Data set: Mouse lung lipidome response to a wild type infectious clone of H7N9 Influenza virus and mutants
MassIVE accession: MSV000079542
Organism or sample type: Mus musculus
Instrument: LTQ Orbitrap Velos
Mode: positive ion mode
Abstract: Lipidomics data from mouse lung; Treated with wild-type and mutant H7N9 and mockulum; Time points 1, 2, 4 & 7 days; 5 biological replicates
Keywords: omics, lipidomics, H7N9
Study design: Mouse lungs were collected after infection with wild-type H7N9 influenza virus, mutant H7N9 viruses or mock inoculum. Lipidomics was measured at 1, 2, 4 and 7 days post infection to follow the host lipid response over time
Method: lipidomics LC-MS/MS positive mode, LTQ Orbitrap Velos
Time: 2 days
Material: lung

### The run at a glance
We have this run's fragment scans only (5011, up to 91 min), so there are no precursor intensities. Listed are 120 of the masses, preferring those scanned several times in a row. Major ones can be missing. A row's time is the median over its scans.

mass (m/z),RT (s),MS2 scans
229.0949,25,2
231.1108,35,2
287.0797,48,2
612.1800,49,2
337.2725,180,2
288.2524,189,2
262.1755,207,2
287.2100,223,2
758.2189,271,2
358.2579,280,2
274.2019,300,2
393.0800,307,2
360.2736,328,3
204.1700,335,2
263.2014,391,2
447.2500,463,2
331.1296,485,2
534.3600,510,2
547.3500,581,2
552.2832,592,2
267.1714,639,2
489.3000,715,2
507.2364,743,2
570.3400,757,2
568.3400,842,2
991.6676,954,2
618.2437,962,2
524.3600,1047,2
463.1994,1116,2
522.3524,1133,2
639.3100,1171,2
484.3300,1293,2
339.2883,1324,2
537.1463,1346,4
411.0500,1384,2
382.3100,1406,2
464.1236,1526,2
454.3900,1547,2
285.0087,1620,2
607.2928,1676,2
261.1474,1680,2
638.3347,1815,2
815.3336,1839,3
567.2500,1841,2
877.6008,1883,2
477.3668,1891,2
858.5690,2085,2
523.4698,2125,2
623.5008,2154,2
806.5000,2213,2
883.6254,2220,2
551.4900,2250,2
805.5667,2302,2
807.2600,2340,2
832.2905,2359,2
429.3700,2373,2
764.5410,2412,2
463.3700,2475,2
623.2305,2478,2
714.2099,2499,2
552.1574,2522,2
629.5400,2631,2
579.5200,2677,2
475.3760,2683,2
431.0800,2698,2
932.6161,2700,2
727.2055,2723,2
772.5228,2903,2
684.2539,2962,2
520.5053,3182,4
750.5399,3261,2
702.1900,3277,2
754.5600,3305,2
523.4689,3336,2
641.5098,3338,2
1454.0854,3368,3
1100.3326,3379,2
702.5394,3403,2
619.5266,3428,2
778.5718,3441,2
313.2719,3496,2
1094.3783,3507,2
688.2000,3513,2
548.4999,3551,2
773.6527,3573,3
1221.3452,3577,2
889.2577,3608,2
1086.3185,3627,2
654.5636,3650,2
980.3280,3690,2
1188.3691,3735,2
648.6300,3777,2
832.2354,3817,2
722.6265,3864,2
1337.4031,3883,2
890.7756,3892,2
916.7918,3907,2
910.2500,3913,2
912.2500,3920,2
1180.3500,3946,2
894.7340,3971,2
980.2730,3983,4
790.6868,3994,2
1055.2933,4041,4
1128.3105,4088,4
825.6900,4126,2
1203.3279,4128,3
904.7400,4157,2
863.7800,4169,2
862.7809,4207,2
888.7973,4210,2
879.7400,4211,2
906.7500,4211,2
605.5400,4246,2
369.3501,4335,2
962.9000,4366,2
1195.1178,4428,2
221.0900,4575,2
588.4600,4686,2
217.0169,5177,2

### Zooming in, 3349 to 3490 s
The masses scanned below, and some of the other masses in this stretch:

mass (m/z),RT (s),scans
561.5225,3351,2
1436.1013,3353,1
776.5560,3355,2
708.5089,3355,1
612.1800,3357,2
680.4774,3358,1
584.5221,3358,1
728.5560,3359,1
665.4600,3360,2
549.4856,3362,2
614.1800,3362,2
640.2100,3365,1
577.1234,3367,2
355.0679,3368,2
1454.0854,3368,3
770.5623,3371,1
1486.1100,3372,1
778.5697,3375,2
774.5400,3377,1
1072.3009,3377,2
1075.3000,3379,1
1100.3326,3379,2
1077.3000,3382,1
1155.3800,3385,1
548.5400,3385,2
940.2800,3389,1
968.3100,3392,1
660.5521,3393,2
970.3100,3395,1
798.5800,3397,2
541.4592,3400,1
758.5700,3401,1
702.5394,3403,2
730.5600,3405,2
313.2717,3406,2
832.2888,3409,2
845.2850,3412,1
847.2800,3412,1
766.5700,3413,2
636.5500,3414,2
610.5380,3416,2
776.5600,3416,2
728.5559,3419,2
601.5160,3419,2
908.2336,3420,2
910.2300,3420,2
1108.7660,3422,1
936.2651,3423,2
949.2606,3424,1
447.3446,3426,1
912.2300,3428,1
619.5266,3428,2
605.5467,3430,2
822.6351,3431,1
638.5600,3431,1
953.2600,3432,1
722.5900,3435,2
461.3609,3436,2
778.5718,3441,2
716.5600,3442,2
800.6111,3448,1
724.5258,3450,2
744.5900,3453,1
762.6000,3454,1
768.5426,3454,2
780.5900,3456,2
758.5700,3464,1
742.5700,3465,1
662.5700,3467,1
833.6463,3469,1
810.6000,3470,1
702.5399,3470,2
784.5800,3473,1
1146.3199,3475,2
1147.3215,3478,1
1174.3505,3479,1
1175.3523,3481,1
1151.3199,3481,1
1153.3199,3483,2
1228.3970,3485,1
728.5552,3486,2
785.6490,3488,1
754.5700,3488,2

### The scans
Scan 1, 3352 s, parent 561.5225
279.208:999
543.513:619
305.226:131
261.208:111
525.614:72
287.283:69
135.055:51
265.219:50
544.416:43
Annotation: Ion formula probably C37H69O3+. A better scan would help confirm this.

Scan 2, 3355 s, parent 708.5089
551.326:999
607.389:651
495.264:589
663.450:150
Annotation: Neutral losses: C2H7N to 663.450. Tentative formulas, best first: C44H71NO4P+, score 0.12.

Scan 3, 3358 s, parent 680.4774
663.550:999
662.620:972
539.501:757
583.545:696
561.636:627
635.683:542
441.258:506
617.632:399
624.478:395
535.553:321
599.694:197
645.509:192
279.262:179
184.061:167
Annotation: Ion formula probably C42H67NO4P+. Another ion of the same compound would help confirm this. Some main peaks are unassigned, so the spectrum may be mixed.

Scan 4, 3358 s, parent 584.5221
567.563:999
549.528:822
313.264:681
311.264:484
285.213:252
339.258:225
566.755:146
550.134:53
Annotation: Ion formula probably C35H70NO5+. Some main peaks are unassigned, so the spectrum may be mixed.

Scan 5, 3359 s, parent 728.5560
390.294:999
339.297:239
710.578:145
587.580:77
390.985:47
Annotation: Ion formula probably C41H79NO7P+. A better scan would help confirm this.

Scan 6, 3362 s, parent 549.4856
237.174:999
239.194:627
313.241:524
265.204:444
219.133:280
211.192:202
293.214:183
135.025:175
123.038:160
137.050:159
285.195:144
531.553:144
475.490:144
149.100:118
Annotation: Composition C35H65O4+; not identified further. A better scan would help confirm this. Some main peaks are unassigned, so the spectrum may be mixed.

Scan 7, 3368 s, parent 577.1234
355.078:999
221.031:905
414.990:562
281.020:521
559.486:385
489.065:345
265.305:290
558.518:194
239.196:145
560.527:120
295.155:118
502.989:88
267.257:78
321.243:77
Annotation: Reads as siloxane background ion. A better scan would help confirm this. (p = 0.93)

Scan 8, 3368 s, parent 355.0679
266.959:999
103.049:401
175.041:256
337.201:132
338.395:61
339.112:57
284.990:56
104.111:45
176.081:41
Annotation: Reads as siloxane background ion. A better scan would help confirm this. (p = 0.93)

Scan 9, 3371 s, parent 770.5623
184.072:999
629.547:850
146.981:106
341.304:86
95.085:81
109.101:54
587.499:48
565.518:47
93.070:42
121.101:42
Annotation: Neutral losses: C2H8NO4P to 629.547. Small ions: 109.101 C8H13+, 95.085 C7H11+.

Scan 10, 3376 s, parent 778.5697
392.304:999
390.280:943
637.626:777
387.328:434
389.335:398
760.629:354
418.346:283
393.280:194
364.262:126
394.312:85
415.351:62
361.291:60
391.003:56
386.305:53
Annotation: Ion formula probably C45H81NO7P+. A better scan would help confirm this. (p = 0.71).
Annotated peaks:
m/z 364.262 C25H34NO+
m/z 386.305 C25H40NO2+
m/z 390.280 C27H36NO+
m/z 418.346 C30H44N+

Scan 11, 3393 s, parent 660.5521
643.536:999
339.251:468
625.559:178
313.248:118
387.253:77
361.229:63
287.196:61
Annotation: Composition C41H74NO5+; not identified further. A better scan would help confirm this.

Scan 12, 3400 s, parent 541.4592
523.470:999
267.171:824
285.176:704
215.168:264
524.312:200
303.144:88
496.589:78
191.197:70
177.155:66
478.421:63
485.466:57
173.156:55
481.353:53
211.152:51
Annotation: Composition C36H61O3+; not identified further. A better scan would help confirm this. Some main peaks are unassigned, so the spectrum may be mixed.

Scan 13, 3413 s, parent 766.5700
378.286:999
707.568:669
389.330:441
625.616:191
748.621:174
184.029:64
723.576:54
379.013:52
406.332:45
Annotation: Ion formula probably C44H81NO7P+. (p = 0.83). Class: Glycerophospholipids.
Annotated peaks:
m/z 389.330 C25H43NO2+•
m/z 406.332 C25H44NO3+
m/z 625.616 C43H79NO+•

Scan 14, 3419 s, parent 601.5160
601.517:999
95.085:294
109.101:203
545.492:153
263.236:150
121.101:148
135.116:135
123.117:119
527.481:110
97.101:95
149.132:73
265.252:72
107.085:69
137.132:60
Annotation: Likely formula C39H70O5 ([M+H-H2O]+, ion C39H69O4+). (p = 0.85).
Annotated peaks:
m/z 95.085 C7H11+
m/z 97.101 C7H13+
m/z 107.085 C8H11+
m/z 109.101 C8H13+
m/z 121.101 C9H13+
m/z 123.117 C9H15+
m/z 135.116 C10H15+
m/z 137.132 C10H17+
m/z 149.132 C11H17+
m/z 263.236 C18H31O+
m/z 265.252 C18H33O+
m/z 527.481 C36H63O2+ loss of C3H6O2
m/z 545.492 C36H65O3+ loss of C3H4O
m/z 601.517 C39H69O4+ (precursor)

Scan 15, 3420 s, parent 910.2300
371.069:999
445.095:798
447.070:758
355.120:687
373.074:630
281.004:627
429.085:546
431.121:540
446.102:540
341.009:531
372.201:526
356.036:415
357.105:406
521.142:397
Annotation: Reads as siloxane background ion. A better scan would help confirm this. (p = 0.93)

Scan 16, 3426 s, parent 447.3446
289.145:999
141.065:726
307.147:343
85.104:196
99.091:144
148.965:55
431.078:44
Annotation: Ion formula probably C28H47O4+. A better scan would help confirm this. Some main peaks are unassigned, so the spectrum may be mixed.

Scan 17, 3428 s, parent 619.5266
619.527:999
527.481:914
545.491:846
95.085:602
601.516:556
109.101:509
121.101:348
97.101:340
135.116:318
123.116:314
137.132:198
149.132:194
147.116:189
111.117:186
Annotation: Likely formula C39H70O5 ([M+H]+, ion C39H71O5+). (p = 0.85).
Annotated peaks:
m/z 95.085 C7H11+
m/z 97.101 C7H13+
m/z 109.101 C8H13+
m/z 111.117 C8H15+
m/z 121.101 C9H13+
m/z 123.116 C9H15+
m/z 135.116 C10H15+
m/z 137.132 C10H17+
m/z 147.116 C11H15+
m/z 149.132 C11H17+
m/z 527.481 C36H63O2+ loss of C3H8O3
m/z 545.491 C36H65O3+ loss of C3H6O2
m/z 601.516 C39H69O4+ loss of H2O
m/z 619.527 C39H71O5+ (precursor)

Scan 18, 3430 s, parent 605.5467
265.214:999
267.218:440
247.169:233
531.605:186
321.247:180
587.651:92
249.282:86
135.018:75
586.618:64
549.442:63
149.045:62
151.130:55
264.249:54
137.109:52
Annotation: Composition C39H73O4+; not identified further. A better scan would help confirm this.

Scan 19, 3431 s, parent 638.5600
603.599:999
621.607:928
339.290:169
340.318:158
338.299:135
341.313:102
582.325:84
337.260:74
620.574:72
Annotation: Reads as inorganic or metal-containing ion. A better scan would help confirm this. (p = 0.78)

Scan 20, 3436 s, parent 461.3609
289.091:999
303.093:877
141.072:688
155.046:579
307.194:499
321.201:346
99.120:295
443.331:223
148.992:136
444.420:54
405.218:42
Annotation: Ion formula probably C29H49O4+. A better scan would help confirm this. Some main peaks are unassigned, so the spectrum may be mixed.

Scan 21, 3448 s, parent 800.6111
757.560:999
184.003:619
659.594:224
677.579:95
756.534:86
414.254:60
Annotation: Likely formula C45H86NO8P ([M+H]+, ion C45H87NO8P+). (p = 0.79).
Annotated peaks:
m/z 659.594 C43H79O4+ loss of C2H8NO4P
m/z 757.560 C42H80NO8P+•

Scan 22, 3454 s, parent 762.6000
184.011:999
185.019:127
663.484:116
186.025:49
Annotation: Ion formula probably C42H85NO8P+. A better scan would help confirm this.

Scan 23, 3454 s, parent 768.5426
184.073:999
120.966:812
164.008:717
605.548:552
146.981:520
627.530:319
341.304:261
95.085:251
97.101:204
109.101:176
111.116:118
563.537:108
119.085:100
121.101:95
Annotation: Small ions: 121.101 C9H13+, 119.085 C9H11+, 111.116 C8H15+, 109.101 C8H13+, 97.101 C7H13+, 95.085 C7H11+.

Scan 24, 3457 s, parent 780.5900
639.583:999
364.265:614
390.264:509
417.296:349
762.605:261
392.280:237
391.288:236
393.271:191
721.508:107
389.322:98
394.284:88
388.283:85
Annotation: Composition C45H83NO7P+; not identified further. A better scan would help confirm this.

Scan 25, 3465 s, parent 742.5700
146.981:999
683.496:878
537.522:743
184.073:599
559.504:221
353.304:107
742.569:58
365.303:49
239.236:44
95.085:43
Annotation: Ion formula probably C40H82NNaO7P+. (p = 0.71). Class: Glycerophospholipids.
Annotated peaks:
m/z 95.085 C7H11+
m/z 146.981 C2H5NaO4P+
m/z 239.236 C16H31O+
m/z 353.304 C22H41O3+
m/z 537.522 C35H69O3+
m/z 683.496 C37H73NaO7P+ loss of C3H9N
m/z 742.569 C40H82NNaO7P+ (precursor)

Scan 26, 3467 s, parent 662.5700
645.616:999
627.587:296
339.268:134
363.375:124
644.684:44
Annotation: Ion formula probably C41H76NO5+. A better scan would help confirm this. Some main peaks are unassigned, so the spectrum may be mixed.

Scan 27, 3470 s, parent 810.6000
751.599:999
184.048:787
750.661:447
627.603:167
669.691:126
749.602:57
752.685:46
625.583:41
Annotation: Ion formula probably C46H85NO8P+. A better scan would help confirm this. (p = 0.74).
Annotated peaks:
m/z 627.603 C43H79O2+ loss of C3H6NO6P
m/z 751.599 C45H84O6P+ loss of CHNO2

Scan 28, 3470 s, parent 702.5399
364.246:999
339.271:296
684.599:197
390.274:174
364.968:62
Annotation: Ion formula probably C39H77NO7P+. A better scan would help confirm this. (p = 0.70).
Annotated peaks:
m/z 364.246 C21H34NO4+
m/z 390.274 C20H41NO4P+

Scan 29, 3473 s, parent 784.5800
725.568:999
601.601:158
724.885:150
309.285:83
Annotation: A weak lead: PC 34:0, C42H84NO8P, [M+Na]+. Another ion of the same compound would help confirm this. (p = 0.63)

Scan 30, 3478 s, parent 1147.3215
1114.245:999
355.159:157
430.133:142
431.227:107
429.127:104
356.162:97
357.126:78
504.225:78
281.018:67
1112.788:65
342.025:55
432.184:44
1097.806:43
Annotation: Ion formula probably C54H60NaO26+. Some main peaks are unassigned, so the spectrum may be mixed.

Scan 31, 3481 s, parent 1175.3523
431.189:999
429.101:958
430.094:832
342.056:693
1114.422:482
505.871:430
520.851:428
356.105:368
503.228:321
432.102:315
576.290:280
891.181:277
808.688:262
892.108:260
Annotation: Ion formula probably C56H64NaO26+. (p = 0.52).
Annotated peaks:
m/z 356.105 C23H16O4+•
m/z 503.228 C27H35O9+
m/z 892.108 C35H33NaO26+•

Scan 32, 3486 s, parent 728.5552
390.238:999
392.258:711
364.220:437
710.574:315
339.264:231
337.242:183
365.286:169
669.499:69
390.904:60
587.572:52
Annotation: A weak lead: PC 33:1, C41H80NO8P, [M+H-H2O]+. A better scan would help confirm this. (p = 0.53).
Annotated peaks:
m/z 339.264 C17H40O4P+
m/z 390.238 C19H37NO5P+
m/z 392.258 C26H34NO2+
m/z 587.572 C40H75O2+ loss of CH4NO5P

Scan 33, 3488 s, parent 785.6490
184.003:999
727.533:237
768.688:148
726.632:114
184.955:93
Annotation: Ion formula probably C45H90N2O6P+.

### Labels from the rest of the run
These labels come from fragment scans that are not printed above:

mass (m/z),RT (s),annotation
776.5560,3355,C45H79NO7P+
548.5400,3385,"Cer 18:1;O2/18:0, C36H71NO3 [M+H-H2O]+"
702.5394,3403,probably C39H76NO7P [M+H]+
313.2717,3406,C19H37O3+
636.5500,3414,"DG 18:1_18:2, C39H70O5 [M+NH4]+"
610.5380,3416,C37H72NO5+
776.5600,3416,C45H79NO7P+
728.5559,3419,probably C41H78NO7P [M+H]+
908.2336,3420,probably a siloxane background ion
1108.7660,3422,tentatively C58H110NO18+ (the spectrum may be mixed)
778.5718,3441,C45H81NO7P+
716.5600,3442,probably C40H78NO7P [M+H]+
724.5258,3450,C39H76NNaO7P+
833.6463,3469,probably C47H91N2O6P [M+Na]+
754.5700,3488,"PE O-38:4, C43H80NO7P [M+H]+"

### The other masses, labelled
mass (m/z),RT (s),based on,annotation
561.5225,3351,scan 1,tentatively C37H69O3+
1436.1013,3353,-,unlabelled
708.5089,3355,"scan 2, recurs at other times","unlabelled (perhaps background, or a peak's tail)"
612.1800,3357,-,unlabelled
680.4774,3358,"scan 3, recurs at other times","tentatively C42H67NO4P+ (the spectrum may be mixed) (perhaps background, or a peak's tail)"
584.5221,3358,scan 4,tentatively C35H70NO5+ (the spectrum may be mixed)
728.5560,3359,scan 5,tentatively C41H79NO7P+
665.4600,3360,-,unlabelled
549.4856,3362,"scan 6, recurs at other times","probably C35H65O4+ (the spectrum may be mixed) (perhaps background, or a peak's tail)"
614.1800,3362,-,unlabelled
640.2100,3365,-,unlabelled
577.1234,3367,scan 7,probably a siloxane background ion
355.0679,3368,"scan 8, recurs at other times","probably a siloxane background ion (perhaps background, or a peak's tail)"
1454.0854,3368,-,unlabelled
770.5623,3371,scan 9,unlabelled
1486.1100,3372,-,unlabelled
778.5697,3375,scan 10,tentatively C45H81NO7P+
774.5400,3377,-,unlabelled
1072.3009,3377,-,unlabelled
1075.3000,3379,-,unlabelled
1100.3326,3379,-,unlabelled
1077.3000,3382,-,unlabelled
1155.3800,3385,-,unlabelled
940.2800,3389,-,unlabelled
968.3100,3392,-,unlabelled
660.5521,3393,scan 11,probably C41H74NO5+
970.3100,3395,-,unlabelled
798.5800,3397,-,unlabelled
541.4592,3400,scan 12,probably C36H61O3+ (the spectrum may be mixed)
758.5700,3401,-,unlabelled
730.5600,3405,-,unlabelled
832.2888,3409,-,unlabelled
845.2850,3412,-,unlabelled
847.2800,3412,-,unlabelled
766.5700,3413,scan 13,tentatively C44H81NO7P+
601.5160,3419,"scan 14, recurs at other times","probably C39H70O5 [M+H-H2O]+ (perhaps background, or a peak's tail)"
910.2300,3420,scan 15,probably a siloxane background ion
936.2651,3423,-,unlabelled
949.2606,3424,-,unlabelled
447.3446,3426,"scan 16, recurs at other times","tentatively C28H47O4+ (the spectrum may be mixed) (perhaps background, or a peak's tail)"
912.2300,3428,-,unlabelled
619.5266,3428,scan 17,probably C39H70O5 [M+H]+
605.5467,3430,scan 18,probably C39H73O4+
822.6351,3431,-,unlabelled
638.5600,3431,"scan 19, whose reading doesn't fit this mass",unlabelled
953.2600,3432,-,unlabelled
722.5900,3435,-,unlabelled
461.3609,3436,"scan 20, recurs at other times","tentatively C29H49O4+ (the spectrum may be mixed) (perhaps background, or a peak's tail)"
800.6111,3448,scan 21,probably C45H86NO8P [M+H]+
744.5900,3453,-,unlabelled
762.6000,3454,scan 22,tentatively C42H85NO8P+
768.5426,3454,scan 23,unlabelled
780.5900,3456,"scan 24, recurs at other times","probably C45H83NO7P+ (perhaps background, or a peak's tail)"
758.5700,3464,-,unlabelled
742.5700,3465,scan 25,tentatively C40H82NNaO7P+
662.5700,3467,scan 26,tentatively C41H76NO5+ (the spectrum may be mixed)
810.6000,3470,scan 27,tentatively C46H85NO8P+
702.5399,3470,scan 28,tentatively C39H77NO7P+
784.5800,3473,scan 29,"tentatively PC 34:0, C42H84NO8P [M+Na]+"
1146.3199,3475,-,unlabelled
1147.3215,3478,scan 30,tentatively C54H60NaO26+ (the spectrum may be mixed)
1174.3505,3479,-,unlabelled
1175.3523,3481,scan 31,tentatively C56H64NaO26+
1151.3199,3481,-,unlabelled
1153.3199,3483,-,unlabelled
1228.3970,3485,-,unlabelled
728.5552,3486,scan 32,"tentatively PC 33:1, C41H80NO8P [M+H-H2O]+"
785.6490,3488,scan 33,tentatively C45H90N2O6P+